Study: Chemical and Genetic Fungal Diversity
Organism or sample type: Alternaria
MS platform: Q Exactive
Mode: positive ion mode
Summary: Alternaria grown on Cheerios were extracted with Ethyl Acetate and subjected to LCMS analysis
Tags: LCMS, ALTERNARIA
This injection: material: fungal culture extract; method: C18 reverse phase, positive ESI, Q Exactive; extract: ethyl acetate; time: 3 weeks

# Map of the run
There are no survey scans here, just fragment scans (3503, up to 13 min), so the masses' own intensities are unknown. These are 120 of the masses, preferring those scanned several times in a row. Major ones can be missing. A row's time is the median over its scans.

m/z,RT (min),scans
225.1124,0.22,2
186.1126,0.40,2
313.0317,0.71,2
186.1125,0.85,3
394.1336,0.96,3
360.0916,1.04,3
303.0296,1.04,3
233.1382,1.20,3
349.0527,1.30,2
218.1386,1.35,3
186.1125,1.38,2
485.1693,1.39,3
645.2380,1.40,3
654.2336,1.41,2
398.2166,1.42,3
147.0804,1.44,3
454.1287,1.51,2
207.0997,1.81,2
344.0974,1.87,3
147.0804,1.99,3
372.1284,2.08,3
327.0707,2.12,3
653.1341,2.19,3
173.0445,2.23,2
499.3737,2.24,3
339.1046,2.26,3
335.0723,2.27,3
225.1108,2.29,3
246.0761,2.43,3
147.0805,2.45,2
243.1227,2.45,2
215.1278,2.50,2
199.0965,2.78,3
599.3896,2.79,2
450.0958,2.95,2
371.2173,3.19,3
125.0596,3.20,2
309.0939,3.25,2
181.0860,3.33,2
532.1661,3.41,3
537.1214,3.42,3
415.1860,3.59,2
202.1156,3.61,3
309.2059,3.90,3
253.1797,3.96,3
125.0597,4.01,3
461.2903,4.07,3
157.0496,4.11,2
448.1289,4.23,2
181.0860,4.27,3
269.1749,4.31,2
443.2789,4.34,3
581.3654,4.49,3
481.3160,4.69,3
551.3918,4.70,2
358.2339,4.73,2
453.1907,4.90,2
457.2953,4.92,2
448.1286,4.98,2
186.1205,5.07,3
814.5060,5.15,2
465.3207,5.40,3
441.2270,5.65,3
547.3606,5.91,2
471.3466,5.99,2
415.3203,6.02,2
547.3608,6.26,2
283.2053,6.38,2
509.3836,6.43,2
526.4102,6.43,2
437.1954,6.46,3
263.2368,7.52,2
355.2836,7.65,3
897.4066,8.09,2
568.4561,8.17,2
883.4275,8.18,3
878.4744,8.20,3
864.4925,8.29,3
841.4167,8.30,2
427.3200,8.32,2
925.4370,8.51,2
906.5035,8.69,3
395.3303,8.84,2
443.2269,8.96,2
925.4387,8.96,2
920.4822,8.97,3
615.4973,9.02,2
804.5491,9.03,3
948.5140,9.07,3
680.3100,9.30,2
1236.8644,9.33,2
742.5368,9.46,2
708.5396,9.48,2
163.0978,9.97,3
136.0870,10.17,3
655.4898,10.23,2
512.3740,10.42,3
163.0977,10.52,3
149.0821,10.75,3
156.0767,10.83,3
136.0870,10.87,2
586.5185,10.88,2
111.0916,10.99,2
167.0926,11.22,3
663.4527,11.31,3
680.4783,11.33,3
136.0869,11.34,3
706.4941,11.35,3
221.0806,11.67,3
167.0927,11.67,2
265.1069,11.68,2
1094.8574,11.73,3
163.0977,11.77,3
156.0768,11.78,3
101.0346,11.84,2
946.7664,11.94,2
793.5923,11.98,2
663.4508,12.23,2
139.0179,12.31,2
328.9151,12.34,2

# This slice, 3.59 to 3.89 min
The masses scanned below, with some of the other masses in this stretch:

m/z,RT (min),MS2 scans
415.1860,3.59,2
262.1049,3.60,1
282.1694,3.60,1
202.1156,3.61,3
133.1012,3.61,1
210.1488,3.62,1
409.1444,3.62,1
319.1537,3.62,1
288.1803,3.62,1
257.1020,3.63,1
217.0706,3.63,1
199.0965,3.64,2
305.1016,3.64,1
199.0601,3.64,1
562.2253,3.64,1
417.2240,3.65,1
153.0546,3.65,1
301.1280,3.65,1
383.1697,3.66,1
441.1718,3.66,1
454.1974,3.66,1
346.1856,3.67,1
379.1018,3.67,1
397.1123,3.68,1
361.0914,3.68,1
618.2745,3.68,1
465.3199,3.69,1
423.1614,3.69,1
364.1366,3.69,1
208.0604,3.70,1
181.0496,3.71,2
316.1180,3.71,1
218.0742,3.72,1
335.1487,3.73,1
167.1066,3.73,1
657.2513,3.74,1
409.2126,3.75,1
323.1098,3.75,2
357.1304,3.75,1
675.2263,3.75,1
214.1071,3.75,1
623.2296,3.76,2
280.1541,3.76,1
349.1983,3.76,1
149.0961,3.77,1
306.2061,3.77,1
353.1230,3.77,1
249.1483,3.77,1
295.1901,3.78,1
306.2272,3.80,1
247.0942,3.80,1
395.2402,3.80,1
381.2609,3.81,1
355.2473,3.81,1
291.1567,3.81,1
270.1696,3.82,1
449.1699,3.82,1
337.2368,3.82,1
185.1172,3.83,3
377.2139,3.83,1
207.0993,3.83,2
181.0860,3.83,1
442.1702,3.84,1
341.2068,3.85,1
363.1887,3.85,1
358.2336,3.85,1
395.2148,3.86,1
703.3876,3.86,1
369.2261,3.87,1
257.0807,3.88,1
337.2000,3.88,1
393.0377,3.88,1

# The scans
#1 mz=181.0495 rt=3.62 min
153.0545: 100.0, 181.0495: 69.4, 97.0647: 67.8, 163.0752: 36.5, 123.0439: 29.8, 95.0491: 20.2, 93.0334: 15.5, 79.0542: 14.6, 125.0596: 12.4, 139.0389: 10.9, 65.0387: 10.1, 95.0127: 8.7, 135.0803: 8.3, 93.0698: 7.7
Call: Composition C9H9O4+; not identified further.
Peak formulas, by exact mass:
- 181.0495 precursor
- 153.0545 C8H9O3+ loss of CO
- 139.0389 C7H7O3+ loss of C2H2O
- 125.0596 C7H9O2+ loss of C2O2
- 123.0439 C7H7O2+ loss of C2H2O2
- 97.0647 C6H9O+ loss of C3O3
- 95.0491 C6H7O+ loss of C3H2O3
- 95.0127 C5H3O2+ loss of C4H6O2
- 93.0698 C7H9+ loss of C2O4
- 93.0334 C6H5O+ loss of C3H4O3
- 79.0542 C6H7+ loss of C3H2O4
- 65.0387 C5H5+ loss of C4H4O4

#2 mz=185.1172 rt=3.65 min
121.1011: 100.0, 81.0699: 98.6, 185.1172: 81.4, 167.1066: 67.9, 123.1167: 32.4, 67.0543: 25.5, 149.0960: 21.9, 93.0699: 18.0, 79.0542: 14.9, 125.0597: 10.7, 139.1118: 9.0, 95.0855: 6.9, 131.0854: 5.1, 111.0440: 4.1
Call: Composition C10H17O3+; not identified further.
Peak formulas, by exact mass:
- 185.1172 precursor
- 167.1066 C10H15O2+ loss of H2O
- 149.0960 C10H13O+ loss of 2 H2O
- 139.1118 C9H15O+ loss of CH2O2
- 131.0854 C10H11+ loss of 3 H2O
- 125.0597 C7H9O2+ loss of C3H8O
- 123.1167 C9H15+ loss of CH2O3
- 111.0440 C6H7O2+ loss of C4H10O
- 95.0855 C7H11+ loss of C3H6O3
- 93.0699 C7H9+ loss of C3H8O3
- 81.0699 C6H9+ loss of C4H8O3
- 79.0542 C6H7+ loss of C4H10O3
- 67.0543 C5H7+ loss of C5H10O3

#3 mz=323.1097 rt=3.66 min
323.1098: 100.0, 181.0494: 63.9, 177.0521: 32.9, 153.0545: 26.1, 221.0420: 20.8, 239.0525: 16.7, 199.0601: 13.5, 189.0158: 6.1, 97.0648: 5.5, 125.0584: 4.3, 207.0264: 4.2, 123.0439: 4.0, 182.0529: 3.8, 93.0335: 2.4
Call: Ion C14H20NaO7+, likely [M+Na]+ of C14H20O7; structure open.
Peak formulas, by exact mass:
- 323.1098 precursor
- 239.0525 C9H12NaO6+ loss of C5H8O
- 221.0420 C9H10NaO5+ loss of C5H10O2
- 207.0264 C8H8NaO5+ loss of C6H12O2
- 199.0601 C9H11O5+ loss of C5H9NaO2
- 189.0158 C8H6NaO4+ loss of C6H14O3
- 181.0494 C9H9O4+ loss of C5H11NaO3
- 177.0521 C8H10NaO3+ loss of C6H10O4
- 153.0545 C8H9O3+ loss of C6H11NaO4
- 123.0439 C7H7O2+
- 97.0648 C6H9O+

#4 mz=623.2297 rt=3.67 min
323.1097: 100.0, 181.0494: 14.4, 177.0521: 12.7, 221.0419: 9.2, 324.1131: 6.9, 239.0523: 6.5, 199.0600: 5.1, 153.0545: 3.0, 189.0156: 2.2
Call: Elutes with scan 3, and the two masses fit one molecule, C14H20O7, as [M+Na]+ there and [2M+Na]+ here. That would make the ion C28H40NaO14+.
Peak formulas, by exact mass:
- 323.1097 C14H20NaO7+
- 239.0523 C9H12NaO6+
- 221.0419 C9H10NaO5+
- 199.0600 C9H11O5+
- 181.0494 C9H9O4+
- 177.0521 C8H10NaO3+

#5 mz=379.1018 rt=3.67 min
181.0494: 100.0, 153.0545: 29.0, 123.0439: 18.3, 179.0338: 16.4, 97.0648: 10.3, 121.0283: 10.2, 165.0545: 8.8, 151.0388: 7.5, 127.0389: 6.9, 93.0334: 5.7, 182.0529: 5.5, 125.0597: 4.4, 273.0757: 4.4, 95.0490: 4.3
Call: Ion C18H19O9+, likely [M+H]+ of C18H18O9; structure open.
Peak formulas, by exact mass:
- 273.0757 C15H13O5+ loss of C3H6O4
- 181.0494 C9H9O4+ loss of C9H10O5
- 179.0338 C9H7O4+
- 165.0545 C9H9O3+
- 153.0545 C8H9O3+
- 151.0388 C8H7O3+
- 127.0389 C6H7O3+
- 125.0597 C7H9O2+
- 123.0439 C7H7O2+
- 121.0283 C7H5O2+
- 97.0648 C6H9O+
- 95.0490 C6H7O+
- 93.0334 C6H5O+

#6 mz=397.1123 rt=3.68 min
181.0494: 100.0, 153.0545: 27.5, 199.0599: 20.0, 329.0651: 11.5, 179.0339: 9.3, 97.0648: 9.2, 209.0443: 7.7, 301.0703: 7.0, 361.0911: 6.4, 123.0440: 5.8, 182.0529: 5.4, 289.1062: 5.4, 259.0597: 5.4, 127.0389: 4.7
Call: Tentative composition C18H21O10+.
Peak formulas, by exact mass:
- 361.0911 C18H17O8+ loss of 2 H2O
- 329.0651 C17H13O7+
- 301.0703 C16H13O6+
- 289.1062 C16H17O5+ loss of C2H4O5
- 259.0597 C14H11O5+ loss of C4H10O5
- 209.0443 C10H9O5+ loss of C8H12O5
- 199.0599 C9H11O5+ loss of C9H10O5
- 181.0494 C9H9O4+
- 179.0339 C9H7O4+
- 153.0545 C8H9O3+
- 127.0389 C6H7O3+
- 123.0440 C7H7O2+
- 97.0648 C6H9O+

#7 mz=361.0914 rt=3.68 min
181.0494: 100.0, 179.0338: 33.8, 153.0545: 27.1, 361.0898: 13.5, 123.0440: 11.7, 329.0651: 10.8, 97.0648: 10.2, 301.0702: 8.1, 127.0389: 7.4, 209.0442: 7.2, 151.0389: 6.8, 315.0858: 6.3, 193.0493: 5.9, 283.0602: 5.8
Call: Elutes with scan 5, and the two masses fit one molecule, C18H18O9, as [M+H]+ there and [M+H-H2O]+ here. The ion is then C18H17O8+.
Peak formulas, by exact mass:
- 361.0898 precursor
- 329.0651 C17H13O7+ loss of CH4O
- 315.0858 C17H15O6+ loss of CH2O2
- 301.0702 C16H13O6+ loss of C2H4O2
- 283.0602 C16H11O5+ loss of C2H6O3
- 209.0442 C10H9O5+ loss of C8H8O3
- 193.0493 C10H9O4+ loss of C8H8O4
- 181.0494 C9H9O4+ loss of C9H8O4
- 179.0338 C9H7O4+ loss of C9H10O4
- 153.0545 C8H9O3+
- 151.0389 C8H7O3+
- 127.0389 C6H7O3+
- 123.0440 C7H7O2+
- 97.0648 C6H9O+

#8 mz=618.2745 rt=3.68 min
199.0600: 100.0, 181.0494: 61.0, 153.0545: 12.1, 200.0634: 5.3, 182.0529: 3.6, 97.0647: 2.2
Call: Elutes with scan 3, and together they fit one molecule, C14H20O7, as [M+Na]+ there and [2M+NH4]+ here. The ion is then C28H44NO14+.
Peak formulas, by exact mass:
- 199.0600 C9H11O5+
- 181.0494 C9H9O4+
- 153.0545 C8H9O3+

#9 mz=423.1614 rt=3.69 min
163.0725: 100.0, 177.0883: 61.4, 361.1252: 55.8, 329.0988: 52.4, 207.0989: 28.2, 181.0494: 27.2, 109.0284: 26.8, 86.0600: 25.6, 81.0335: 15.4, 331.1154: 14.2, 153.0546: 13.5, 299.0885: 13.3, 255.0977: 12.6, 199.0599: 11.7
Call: Small ions: 153.0546 C8H9O3+, 109.0284 C6H5O2+, 86.0600 C4H8NO+, 81.0335 C5H5O+.

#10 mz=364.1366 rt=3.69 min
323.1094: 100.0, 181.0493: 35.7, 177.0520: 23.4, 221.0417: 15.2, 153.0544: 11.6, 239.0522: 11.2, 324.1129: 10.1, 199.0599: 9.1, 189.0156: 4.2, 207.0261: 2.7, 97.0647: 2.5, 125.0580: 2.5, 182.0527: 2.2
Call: Tentative composition C16H23NNaO7+. This ion alone may not settle the call.
Peak formulas, by exact mass:
- 323.1094 C14H20NaO7+ loss of C2H3N
- 239.0522 C9H12NaO6+ loss of C7H11NO
- 221.0417 C9H10NaO5+ loss of C7H13NO2
- 199.0599 C9H11O5+ loss of C7H12NNaO2
- 189.0156 C8H6NaO4+ loss of C8H17NO3
- 181.0493 C9H9O4+ loss of C7H14NNaO3
- 177.0520 C8H10NaO3+ loss of C8H13NO4
- 153.0544 C8H9O3+

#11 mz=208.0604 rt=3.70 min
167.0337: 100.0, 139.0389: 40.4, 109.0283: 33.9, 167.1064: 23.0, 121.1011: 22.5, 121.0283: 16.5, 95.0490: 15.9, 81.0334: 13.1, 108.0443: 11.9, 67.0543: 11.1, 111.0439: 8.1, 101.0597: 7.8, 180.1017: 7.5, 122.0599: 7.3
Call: Tentative composition C10H10NO4+. This ion alone may not settle the call.
Peak formulas, by exact mass:
- 167.0337 C8H7O4+ loss of C2H3N
- 139.0389 C7H7O3+ loss of C3H3NO
- 122.0599 C7H8NO+ loss of C3H2O3
- 121.0283 C7H5O2+ loss of C3H5NO2
- 111.0439 C6H7O2+ loss of C4H3NO2
- 109.0283 C6H5O2+ loss of C4H5NO2
- 108.0443 C6H6NO+ loss of C4H4O3
- 95.0490 C6H7O+ loss of C4H3NO3
- 81.0334 C5H5O+ loss of C5H5NO3
- 67.0543 C5H7+ loss of C5H3NO4

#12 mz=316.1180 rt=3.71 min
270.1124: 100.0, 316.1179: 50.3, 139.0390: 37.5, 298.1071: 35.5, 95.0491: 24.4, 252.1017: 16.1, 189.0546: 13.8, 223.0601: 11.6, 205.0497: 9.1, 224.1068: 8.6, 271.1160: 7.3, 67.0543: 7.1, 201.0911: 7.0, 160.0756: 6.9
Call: Ion C17H18NO5+, likely [M+H]+ of C17H17NO5; structure open.
Peak formulas, by exact mass:
- 316.1179 precursor
- 298.1071 C17H16NO4+ loss of H2O
- 270.1124 C16H16NO3+ loss of CH2O2
- 252.1017 C16H14NO2+ loss of CH2O2 + H2O
- 224.1068 C15H14NO+ loss of C2H4O4
- 223.0601 C11H11O5+ loss of C6H7N
- 205.0497 C11H9O4+ loss of C6H9NO
- 201.0911 C13H13O2+ loss of C4H5NO3
- 189.0546 C11H9O3+ loss of C6H9NO2
- 160.0756 C10H10NO+ loss of C7H8O4
- 139.0390 C7H7O3+ loss of C10H11NO2
- 95.0491 C6H7O+
- 67.0543 C5H7+

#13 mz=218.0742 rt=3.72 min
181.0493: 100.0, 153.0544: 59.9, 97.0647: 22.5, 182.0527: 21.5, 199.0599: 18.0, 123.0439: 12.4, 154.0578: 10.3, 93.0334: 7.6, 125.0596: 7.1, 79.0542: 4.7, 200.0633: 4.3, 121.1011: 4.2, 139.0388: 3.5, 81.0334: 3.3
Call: Ion C9H13O6+, likely [M+H]+ of C9H12O6; structure open. What was isolated is the M+1 isotope of that ion.

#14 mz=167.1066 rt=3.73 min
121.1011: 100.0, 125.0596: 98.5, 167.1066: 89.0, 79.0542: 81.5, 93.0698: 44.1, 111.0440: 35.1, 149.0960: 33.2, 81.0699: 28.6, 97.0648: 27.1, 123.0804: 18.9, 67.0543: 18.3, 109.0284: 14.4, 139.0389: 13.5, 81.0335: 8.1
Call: Composition C10H15O2+; not identified further.
Peak formulas, by exact mass:
- 167.1066 precursor
- 149.0960 C10H13O+ loss of H2O
- 125.0596 C7H9O2+ loss of C3H6
- 123.0804 C8H11O+ loss of C2H4O
- 111.0440 C6H7O2+ loss of C4H8
- 109.0284 C6H5O2+ loss of C4H10
- 97.0648 C6H9O+ loss of C4H6O
- 93.0698 C7H9+ loss of C3H6O2
- 81.0699 C6H9+ loss of C4H6O2
- 81.0335 C5H5O+ loss of C5H10O
- 79.0542 C6H7+ loss of C4H8O2
- 67.0543 C5H7+ loss of C5H8O2

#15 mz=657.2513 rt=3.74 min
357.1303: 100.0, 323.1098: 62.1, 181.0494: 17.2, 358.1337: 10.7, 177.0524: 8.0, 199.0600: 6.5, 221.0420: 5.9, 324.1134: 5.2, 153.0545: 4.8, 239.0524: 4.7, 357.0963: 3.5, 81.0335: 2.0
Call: Formula candidates: C32H42NaO13+, score 0.70. If right, neutral C32H42O13, [M+Na]+. Assuming C32H42NaO13+: assigned product ions: 357.1303 C18H22NaO6+, 323.1098 C14H20NaO7+, 239.0524 C9H12NaO6+, 221.0420 C9H10NaO5+, 199.0600 C9H11O5+, 181.0494 C9H9O4+, 177.0524 C8H10NaO3+, 153.0545 C8H9O3+.

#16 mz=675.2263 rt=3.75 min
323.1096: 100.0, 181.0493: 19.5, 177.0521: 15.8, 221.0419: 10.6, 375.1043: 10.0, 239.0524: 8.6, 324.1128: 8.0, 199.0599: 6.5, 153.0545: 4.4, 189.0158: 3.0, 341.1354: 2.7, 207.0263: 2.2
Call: Tentative composition C32H44NaO10S2+. This ion alone may not settle the call.
Peak formulas, by exact mass:
- 375.1043 C17H20NaO8+
- 181.0493 C9H9O4+
- 177.0521 C8H10NaO3+
- 153.0545 C8H9O3+

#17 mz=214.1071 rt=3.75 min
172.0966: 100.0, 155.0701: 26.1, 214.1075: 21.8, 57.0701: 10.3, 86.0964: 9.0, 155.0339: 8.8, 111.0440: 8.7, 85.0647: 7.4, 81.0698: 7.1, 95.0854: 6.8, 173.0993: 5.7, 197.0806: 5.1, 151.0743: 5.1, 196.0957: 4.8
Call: Composition C10H16NO4+; not identified further.
Peak formulas, by exact mass:
- 214.1075 precursor
- 197.0806 C10H13O4+ loss of NH3
- 196.0957 C10H14NO3+ loss of H2O
- 172.0966 C8H14NO3+ loss of C2H2O
- 155.0701 C8H11O3+ loss of C2H5NO
- 155.0339 C7H7O4+ loss of C3H9N
- 111.0440 C6H7O2+ loss of C4H9NO2
- 95.0854 C7H11+ loss of C3H5NO4
- 86.0964 C5H12N+ loss of C5H4O4
- 85.0647 C5H9O+ loss of C5H7NO3
- 81.0698 C6H9+ loss of C4H7NO4
- 57.0701 C4H9+ loss of C6H7NO4

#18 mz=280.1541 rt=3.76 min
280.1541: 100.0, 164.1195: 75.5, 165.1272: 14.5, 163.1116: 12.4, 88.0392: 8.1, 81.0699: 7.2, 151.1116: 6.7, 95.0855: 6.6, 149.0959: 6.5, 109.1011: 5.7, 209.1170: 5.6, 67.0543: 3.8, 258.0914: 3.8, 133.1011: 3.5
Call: Composition C15H22NO4+; not identified further.
Peak formulas, by exact mass:
- 280.1541 precursor
- 209.1170 C12H17O3+ loss of C3H5NO
- 165.1272 C11H17O+ loss of C4H5NO3
- 164.1195 C11H16O+•
- 163.1116 C11H15O+ loss of C4H7NO3
- 151.1116 C10H15O+ loss of C5H7NO3
- 149.0959 C10H13O+ loss of C5H9NO3
- 133.1011 C10H13+ loss of C5H9NO4
- 109.1011 C8H13+ loss of C7H9NO4
- 95.0855 C7H11+ loss of C8H11NO4
- 88.0392 C3H6NO2+ loss of C12H16O2
- 81.0699 C6H9+ loss of C9H13NO4
- 67.0543 C5H7+

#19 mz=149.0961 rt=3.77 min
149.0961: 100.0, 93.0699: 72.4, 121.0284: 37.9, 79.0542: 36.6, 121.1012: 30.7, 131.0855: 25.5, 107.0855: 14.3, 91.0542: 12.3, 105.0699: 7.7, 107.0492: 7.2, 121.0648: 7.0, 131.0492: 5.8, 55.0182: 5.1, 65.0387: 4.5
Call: Composition C10H13O+; not identified further.
Possible structures for C10H12O [M+H]+ (probability):
- Mesitaldehyde, Cc1cc(C)c(C=O)c(C)c1 (0.04)
- Cuminaldehyde, CC(C)c1ccc(C=O)cc1 (0.03)
- 2,4,5-trimethylbenzaldehyde, Cc1cc(C)c(C=O)cc1C (0.03)
- none of these (0.90)
Peak formulas, by exact mass:
- 149.0961 precursor
- 131.0855 C10H11+ loss of H2O
- 121.0648 C8H9O+ loss of C2H4
- 107.0855 C8H11+ loss of C2H2O
- 107.0492 C7H7O+ loss of C3H6
- 105.0699 C8H9+ loss of C2H4O
- 93.0699 C7H9+ loss of C3H4O
- 91.0542 C7H7+ loss of C3H6O
- 79.0542 C6H7+ loss of C4H6O
- 65.0387 C5H5+ loss of C5H8O
- 55.0182 C3H3O+ loss of C7H10

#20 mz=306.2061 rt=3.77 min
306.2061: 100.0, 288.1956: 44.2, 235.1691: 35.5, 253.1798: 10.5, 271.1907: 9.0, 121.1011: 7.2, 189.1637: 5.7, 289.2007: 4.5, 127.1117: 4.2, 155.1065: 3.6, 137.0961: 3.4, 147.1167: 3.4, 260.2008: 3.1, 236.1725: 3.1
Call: Composition C18H28NO3+; not identified further.
Peak formulas, by exact mass:
- 306.2061 precursor
- 288.1956 C18H26NO2+ loss of H2O
- 260.2008 C17H26NO+ loss of CH2O2
- 253.1798 C15H25O3+ loss of C3H3N
- 235.1691 C15H23O2+ loss of C3H5NO
- 189.1637 C14H21+ loss of C4H7NO3
- 155.1065 C9H15O2+ loss of C9H13NO
- 147.1167 C11H15+ loss of C7H13NO3
- 137.0961 C9H13O+ loss of C9H15NO2
- 127.1117 C8H15O+ loss of C10H13NO2

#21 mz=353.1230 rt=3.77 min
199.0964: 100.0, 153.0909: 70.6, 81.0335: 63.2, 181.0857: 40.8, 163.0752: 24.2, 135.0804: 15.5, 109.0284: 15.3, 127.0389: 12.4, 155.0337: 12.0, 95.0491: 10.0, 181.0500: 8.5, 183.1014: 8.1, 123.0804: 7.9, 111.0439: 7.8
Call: Composition C17H21O8+; not identified further.
Peak formulas, by exact mass:
- 199.0964 C10H15O4+ loss of C7H6O4
- 183.1014 C10H15O3+ loss of C7H6O5
- 181.0857 C10H13O3+ loss of C7H8O5
- 181.0500 C9H9O4+ loss of C8H12O4
- 163.0752 C10H11O2+ loss of C7H10O6
- 155.0337 C7H7O4+ loss of C10H14O4
- 153.0909 C9H13O2+
- 135.0804 C9H11O+
- 127.0389 C6H7O3+
- 123.0804 C8H11O+
- 111.0439 C6H7O2+
- 109.0284 C6H5O2+
- 95.0491 C6H7O+
- 81.0335 C5H5O+

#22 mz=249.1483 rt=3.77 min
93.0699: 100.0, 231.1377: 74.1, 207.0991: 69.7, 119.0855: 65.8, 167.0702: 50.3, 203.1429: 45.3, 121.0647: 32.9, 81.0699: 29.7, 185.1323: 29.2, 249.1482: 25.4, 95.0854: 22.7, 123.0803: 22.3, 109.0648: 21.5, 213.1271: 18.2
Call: Ion C15H21O3+, likely [M+H]+ of C15H20O3; structure open. Class: Prenol lipids.
Peak formulas, by exact mass:
- 249.1482 precursor
- 231.1377 C15H19O2+ loss of H2O
- 213.1271 C15H17O+ loss of 2 H2O
- 203.1429 C14H19O+ loss of CH2O2
- 185.1323 C14H17+ loss of CH2O2 + H2O
- 167.0702 C9H11O3+ loss of C6H10
- 123.0803 C8H11O+ loss of C7H10O2
- 121.0647 C8H9O+ loss of C7H12O2
- 119.0855 C9H11+ loss of C6H10O3
- 109.0648 C7H9O+ loss of C8H12O2
- 95.0854 C7H11+ loss of C8H10O3
- 93.0699 C7H9+ loss of C8H12O3
- 81.0699 C6H9+ loss of C9H12O3

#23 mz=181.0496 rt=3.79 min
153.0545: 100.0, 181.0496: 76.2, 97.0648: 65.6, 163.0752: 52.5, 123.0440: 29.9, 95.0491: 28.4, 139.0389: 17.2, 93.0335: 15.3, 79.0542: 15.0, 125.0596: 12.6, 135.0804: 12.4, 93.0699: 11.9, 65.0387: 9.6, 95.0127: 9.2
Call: Composition C9H9O4+; not identified further.
Peak formulas, by exact mass:
- 181.0496 precursor
- 153.0545 C8H9O3+ loss of CO
- 139.0389 C7H7O3+ loss of C2H2O
- 125.0596 C7H9O2+ loss of C2O2
- 123.0440 C7H7O2+ loss of C2H2O2
- 97.0648 C6H9O+ loss of C3O3
- 95.0491 C6H7O+ loss of C3H2O3
- 95.0127 C5H3O2+ loss of C4H6O2
- 93.0699 C7H9+ loss of C2O4
- 93.0335 C6H5O+ loss of C3H4O3
- 79.0542 C6H7+ loss of C3H2O4
- 65.0387 C5H5+ loss of C4H4O4

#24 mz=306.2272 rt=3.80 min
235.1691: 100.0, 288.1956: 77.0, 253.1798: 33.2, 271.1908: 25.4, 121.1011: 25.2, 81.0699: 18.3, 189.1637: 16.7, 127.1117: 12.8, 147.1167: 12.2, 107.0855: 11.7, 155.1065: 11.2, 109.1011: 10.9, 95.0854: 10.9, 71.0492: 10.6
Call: Ion C15H32NO5+, likely [M+NH4]+ of C15H28O5; structure open.
Peak formulas, by exact mass:
- 271.1908 C15H27O4+ loss of H2O + NH3
- 253.1798 C15H25O3+ loss of 2 H2O + NH3
- 235.1691 C15H23O2+
- 189.1637 C14H21+
- 155.1065 C9H15O2+
- 147.1167 C11H15+
- 127.1117 C8H15O+ loss of C7H17NO4
- 109.1011 C8H13+
- 107.0855 C8H11+
- 95.0854 C7H11+
- 81.0699 C6H9+
- 71.0492 C4H7O+

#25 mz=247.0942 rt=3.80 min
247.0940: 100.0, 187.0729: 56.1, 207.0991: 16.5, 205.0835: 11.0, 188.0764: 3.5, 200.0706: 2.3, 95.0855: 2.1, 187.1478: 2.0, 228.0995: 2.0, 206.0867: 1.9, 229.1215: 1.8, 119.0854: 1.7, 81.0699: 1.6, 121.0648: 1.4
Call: Ion C12H16NaO4+, likely [M+Na]+ of C12H16O4; structure open.
Peak formulas, by exact mass:
- 247.0940 precursor
- 205.0835 C10H14NaO3+ loss of C2H2O
- 187.0729 C10H12NaO2+ loss of C2H4O2

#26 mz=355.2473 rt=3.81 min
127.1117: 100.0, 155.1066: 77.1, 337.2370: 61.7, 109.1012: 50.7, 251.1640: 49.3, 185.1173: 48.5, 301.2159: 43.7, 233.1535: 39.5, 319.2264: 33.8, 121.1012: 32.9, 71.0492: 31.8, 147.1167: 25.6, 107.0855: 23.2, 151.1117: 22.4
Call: Composition C20H35O5+; not identified further.
Peak formulas, by exact mass:
- 337.2370 C20H33O4+ loss of H2O
- 319.2264 C20H31O3+ loss of 2 H2O
- 301.2159 C20H29O2+ loss of 3 H2O
- 251.1640 C15H23O3+ loss of C5H12O2
- 185.1173 C10H17O3+ loss of C10H18O2
- 155.1066 C9H15O2+
- 151.1117 C10H15O+
- 147.1167 C11H15+
- 127.1117 C8H15O+
- 109.1012 C8H13+
- 107.0855 C8H11+
- 71.0492 C4H7O+

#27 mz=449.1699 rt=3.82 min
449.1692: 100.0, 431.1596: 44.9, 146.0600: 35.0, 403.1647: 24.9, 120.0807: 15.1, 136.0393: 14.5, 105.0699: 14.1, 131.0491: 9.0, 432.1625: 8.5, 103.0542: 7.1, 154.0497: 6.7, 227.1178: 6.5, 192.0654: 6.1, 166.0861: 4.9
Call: Tentative composition C25H25N2O6+.
Peak formulas, by exact mass:
- 449.1692 precursor
- 431.1596 C25H23N2O5+ loss of H2O
- 403.1647 C24H23N2O4+ loss of CH2O2
- 227.1178 C14H15N2O+
- 192.0654 C10H10NO3+
- 166.0861 C9H12NO2+
- 154.0497 C7H8NO3+
- 146.0600 C9H8NO+
- 136.0393 C7H6NO2+
- 131.0491 C9H7O+
- 120.0807 C8H10N+
- 105.0699 C8H9+
- 103.0542 C8H7+

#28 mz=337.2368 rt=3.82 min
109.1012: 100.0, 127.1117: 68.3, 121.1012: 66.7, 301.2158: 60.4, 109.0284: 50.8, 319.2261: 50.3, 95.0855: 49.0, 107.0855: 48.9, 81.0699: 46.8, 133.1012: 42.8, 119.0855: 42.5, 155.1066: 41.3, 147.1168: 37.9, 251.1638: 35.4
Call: Composition C20H33O4+; not identified further.
Peak formulas, by exact mass:
- 319.2261 C20H31O3+ loss of H2O
- 301.2158 C20H29O2+ loss of 2 H2O
- 251.1638 C15H23O3+ loss of C5H10O
- 155.1066 C9H15O2+ loss of C11H18O2
- 147.1168 C11H15+ loss of C9H18O4
- 133.1012 C10H13+
- 127.1117 C8H15O+
- 119.0855 C9H11+
- 109.1012 C8H13+
- 109.0284 C6H5O2+
- 107.0855 C8H11+
- 95.0855 C7H11+
- 81.0699 C6H9+

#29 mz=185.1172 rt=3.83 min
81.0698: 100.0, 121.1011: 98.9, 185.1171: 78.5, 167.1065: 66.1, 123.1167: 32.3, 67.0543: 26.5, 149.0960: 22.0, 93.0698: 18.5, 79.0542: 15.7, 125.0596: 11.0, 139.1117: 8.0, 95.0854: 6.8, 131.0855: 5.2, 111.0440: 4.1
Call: Composition C10H17O3+; not identified further.
Peak formulas, by exact mass:
- 185.1171 precursor
- 167.1065 C10H15O2+ loss of H2O
- 149.0960 C10H13O+ loss of 2 H2O
- 139.1117 C9H15O+ loss of CH2O2
- 131.0855 C10H11+ loss of 3 H2O
- 125.0596 C7H9O2+ loss of C3H8O
- 123.1167 C9H15+ loss of CH2O3
- 111.0440 C6H7O2+ loss of C4H10O
- 95.0854 C7H11+ loss of C3H6O3
- 93.0698 C7H9+ loss of C3H8O3
- 81.0698 C6H9+ loss of C4H8O3
- 79.0542 C6H7+ loss of C4H10O3
- 67.0543 C5H7+ loss of C5H10O3

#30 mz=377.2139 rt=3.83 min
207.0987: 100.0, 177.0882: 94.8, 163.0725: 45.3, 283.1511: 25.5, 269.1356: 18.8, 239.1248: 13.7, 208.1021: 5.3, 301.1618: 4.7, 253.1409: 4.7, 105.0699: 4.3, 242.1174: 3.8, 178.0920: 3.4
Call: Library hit: COCN(CO)c1nc(N(COC)COC)nc(N(COC)COC)n1; C14H28N6O6; [M+H]+.
Peak formulas, by exact mass:
- 301.1618 C11H21N6O4+ loss of C3H8O2
- 283.1511 C11H19N6O3+
- 207.0987 C8H11N6O+
- 177.0882 C7H9N6+
- 163.0725 C6H7N6+
- 105.0699 C8H9+

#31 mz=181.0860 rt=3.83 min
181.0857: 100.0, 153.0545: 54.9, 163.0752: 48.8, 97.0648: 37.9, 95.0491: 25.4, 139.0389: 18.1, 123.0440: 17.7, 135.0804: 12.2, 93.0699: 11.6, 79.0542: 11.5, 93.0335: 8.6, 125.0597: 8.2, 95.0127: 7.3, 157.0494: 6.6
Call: Composition C10H13O3+; not identified further.
Peak formulas, by exact mass:
- 181.0857 precursor
- 163.0752 C10H11O2+ loss of H2O
- 153.0545 C8H9O3+ loss of C2H4
- 139.0389 C7H7O3+ loss of C3H6
- 135.0804 C9H11O+ loss of CH2O2
- 125.0597 C7H9O2+ loss of C3H4O
- 123.0440 C7H7O2+ loss of C3H6O
- 97.0648 C6H9O+ loss of C4H4O2
- 95.0491 C6H7O+ loss of C4H6O2
- 95.0127 C5H3O2+ loss of C5H10O
- 93.0699 C7H9+ loss of C3H4O3
- 93.0335 C6H5O+ loss of C4H8O2
- 79.0542 C6H7+ loss of C4H6O3

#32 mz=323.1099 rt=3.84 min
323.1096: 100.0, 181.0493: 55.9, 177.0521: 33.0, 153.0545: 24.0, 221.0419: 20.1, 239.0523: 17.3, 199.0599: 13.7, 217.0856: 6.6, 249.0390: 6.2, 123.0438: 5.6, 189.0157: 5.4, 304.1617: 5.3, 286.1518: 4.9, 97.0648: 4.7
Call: Ion C14H20NaO7+, likely [M+Na]+ of C14H20O7; structure open.
Peak formulas, by exact mass:
- 323.1096 precursor
- 239.0523 C9H12NaO6+ loss of C5H8O
- 221.0419 C9H10NaO5+ loss of C5H10O2
- 217.0856 C13H13O3+
- 199.0599 C9H11O5+ loss of C5H9NaO2
- 189.0157 C8H6NaO4+ loss of C6H14O3
- 181.0493 C9H9O4+ loss of C5H11NaO3
- 177.0521 C8H10NaO3+ loss of C6H10O4
- 153.0545 C8H9O3+ loss of C6H11NaO4
- 123.0438 C7H7O2+
- 97.0648 C6H9O+

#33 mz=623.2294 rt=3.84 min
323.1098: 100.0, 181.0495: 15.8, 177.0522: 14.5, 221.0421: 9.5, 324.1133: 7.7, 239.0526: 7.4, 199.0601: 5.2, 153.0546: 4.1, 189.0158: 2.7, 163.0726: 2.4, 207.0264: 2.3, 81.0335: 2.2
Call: Comes out with scan 3, and together they fit one molecule, C14H20O7, as [M+Na]+ there and [2M+Na]+ here. That would make the ion C28H40NaO14+.
Peak formulas, by exact mass:
- 323.1098 C14H20NaO7+
- 239.0526 C9H12NaO6+
- 221.0421 C9H10NaO5+
- 199.0601 C9H11O5+
- 181.0495 C9H9O4+
- 177.0522 C8H10NaO3+
- 153.0546 C8H9O3+

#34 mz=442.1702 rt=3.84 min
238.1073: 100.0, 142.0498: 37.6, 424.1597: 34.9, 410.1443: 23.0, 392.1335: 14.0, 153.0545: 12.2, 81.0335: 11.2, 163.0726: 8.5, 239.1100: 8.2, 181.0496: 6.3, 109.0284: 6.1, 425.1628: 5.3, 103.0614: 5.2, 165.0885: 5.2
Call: Ion C20H28NO10+, likely [M+H]+ of C20H27NO10; structure open.
Peak formulas, by exact mass:
- 424.1597 C20H26NO9+ loss of H2O
- 410.1443 C19H24NO9+ loss of CH4O
- 392.1335 C19H22NO8+
- 238.1073 C12H16NO4+
- 181.0496 C9H9O4+
- 153.0545 C8H9O3+
- 142.0498 C6H8NO3+
- 109.0284 C6H5O2+
- 81.0335 C5H5O+

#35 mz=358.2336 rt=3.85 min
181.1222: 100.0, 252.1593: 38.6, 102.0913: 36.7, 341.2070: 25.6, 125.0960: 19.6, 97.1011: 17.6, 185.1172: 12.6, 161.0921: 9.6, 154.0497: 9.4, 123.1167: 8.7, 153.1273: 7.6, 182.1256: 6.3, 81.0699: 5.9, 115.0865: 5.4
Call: Ion C17H32N3O5+, likely [M+NH4]+ of C17H28N2O5; structure open.
Peak formulas, by exact mass:
- 341.2070 C17H29N2O5+ loss of NH3
- 252.1593 C14H22NO3+ loss of C3H10N2O2
- 185.1172 C10H17O3+ loss of C7H15N3O2
- 181.1222 C11H17O2+ loss of C6H15N3O3
- 161.0921 C6H13N2O3+ loss of C11H19NO2
- 154.0497 C7H8NO3+
- 153.1273 C10H17O+
- 125.0960 C8H13O+
- 123.1167 C9H15+
- 115.0865 C5H11N2O+
- 102.0913 C5H12NO+
- 97.1011 C7H13+
- 81.0699 C6H9+

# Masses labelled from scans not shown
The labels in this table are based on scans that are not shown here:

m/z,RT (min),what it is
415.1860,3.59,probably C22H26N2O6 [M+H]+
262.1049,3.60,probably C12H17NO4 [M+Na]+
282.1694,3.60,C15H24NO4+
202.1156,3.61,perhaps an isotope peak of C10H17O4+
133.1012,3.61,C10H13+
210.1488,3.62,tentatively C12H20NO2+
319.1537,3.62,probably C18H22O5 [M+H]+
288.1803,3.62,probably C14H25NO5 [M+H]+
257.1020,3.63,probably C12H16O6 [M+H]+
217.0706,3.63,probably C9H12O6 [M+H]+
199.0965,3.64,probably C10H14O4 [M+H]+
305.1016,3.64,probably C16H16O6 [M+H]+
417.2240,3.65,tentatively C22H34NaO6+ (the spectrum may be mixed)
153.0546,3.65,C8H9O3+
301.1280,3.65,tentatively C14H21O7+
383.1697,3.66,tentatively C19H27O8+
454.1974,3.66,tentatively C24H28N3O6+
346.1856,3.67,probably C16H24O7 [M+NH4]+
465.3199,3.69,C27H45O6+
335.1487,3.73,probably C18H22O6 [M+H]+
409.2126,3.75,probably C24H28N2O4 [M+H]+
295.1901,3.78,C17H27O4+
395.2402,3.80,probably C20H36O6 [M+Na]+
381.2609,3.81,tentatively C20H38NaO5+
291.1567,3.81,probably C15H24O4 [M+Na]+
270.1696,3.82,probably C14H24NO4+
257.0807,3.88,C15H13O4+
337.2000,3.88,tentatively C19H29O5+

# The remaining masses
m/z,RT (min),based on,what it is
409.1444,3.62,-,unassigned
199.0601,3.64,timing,probably [M+H-H2O]+ of the molecule that gives 217.0706 (C9H12O6)
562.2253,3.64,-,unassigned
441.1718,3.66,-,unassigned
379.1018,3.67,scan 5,probably C18H18O9 [M+H]+
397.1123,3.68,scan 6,tentatively C18H21O10+
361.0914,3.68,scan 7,C18H17O8+
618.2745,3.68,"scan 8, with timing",probably [2M+NH4]+ of the molecule that gives 323.1098 (C14H20O7)
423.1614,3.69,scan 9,unassigned
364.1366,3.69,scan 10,tentatively C16H23NNaO7+
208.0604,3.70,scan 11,tentatively C10H10NO4+
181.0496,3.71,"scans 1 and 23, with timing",probably [M+H-2H2O]+ of the molecule that gives 217.0706 (C9H12O6)
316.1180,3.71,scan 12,probably C17H17NO5 [M+H]+
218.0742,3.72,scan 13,perhaps an isotope peak of C9H13O6+
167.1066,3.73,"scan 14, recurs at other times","C10H15O2+ (perhaps background, or a peak's tail)"
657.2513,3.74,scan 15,unassigned
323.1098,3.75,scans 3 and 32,probably C14H20O7 [M+Na]+
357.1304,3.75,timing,probably [M+Na]+ of the molecule that gives 335.1487 (C18H22O6)
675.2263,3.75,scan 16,tentatively C32H44NaO10S2+
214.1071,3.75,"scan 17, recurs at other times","C10H16NO4+ (perhaps background, or a peak's tail)"
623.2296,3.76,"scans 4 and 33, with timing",probably [2M+Na]+ of the molecule that gives 323.1098 (C14H20O7)
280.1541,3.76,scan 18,C15H22NO4+
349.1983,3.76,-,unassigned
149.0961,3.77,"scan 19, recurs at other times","C10H13O+ (perhaps background, or a peak's tail)"
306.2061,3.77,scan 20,C18H28NO3+
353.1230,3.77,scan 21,C17H21O8+
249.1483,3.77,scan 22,probably C15H20O3 [M+H]+
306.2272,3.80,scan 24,probably C15H28O5 [M+NH4]+
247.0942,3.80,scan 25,probably C12H16O4 [M+Na]+
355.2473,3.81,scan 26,C20H35O5+
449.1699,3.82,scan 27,tentatively C25H25N2O6+
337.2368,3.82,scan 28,C20H33O4+
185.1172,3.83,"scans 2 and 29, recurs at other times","C10H17O3+ (perhaps background, or a peak's tail)"
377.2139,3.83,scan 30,"putatively COCN(CO)c1nc(N(COC)COC)nc(N(COC)COC)n1, C14H28N6O6 [M+H]+, usually a lab contaminant"
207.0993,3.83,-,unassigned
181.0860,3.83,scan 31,C10H13O3+
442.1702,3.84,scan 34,probably C20H27NO10 [M+H]+
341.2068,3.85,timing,probably [M+H]+ of the molecule that gives 358.2336 (C17H28N2O5)
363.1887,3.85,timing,probably [M+Na]+ of the molecule that gives 358.2336 (C17H28N2O5)
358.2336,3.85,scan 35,probably C17H28N2O5 [M+NH4]+
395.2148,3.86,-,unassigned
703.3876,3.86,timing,probably [2M+Na]+ of the molecule that gives 358.2336 (C17H28N2O5)
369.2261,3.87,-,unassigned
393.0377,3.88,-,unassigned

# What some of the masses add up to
- At 3.63 min, 3 masses probably come from one molecule, C9H12O6: 217.0706 [M+H]+, 199.0601 [M+H-H2O]+ and 181.0496 [M+H-2H2O]+.
- At 3.73 min, 2 masses probably come from one molecule, C18H22O6: 335.1487 [M+H]+ and 357.1304 [M+Na]+.
- At 3.75 min, 3 masses probably come from one molecule, C14H20O7: 323.1098 [M+Na]+, 623.2296 [2M+Na]+ and 618.2745 [2M+NH4]+.
- At 3.85 min, 4 masses probably come from one molecule, C17H28N2O5: 358.2336 [M+NH4]+, 341.2068 [M+H]+, 363.1887 [M+Na]+ and 703.3876 [2M+Na]+.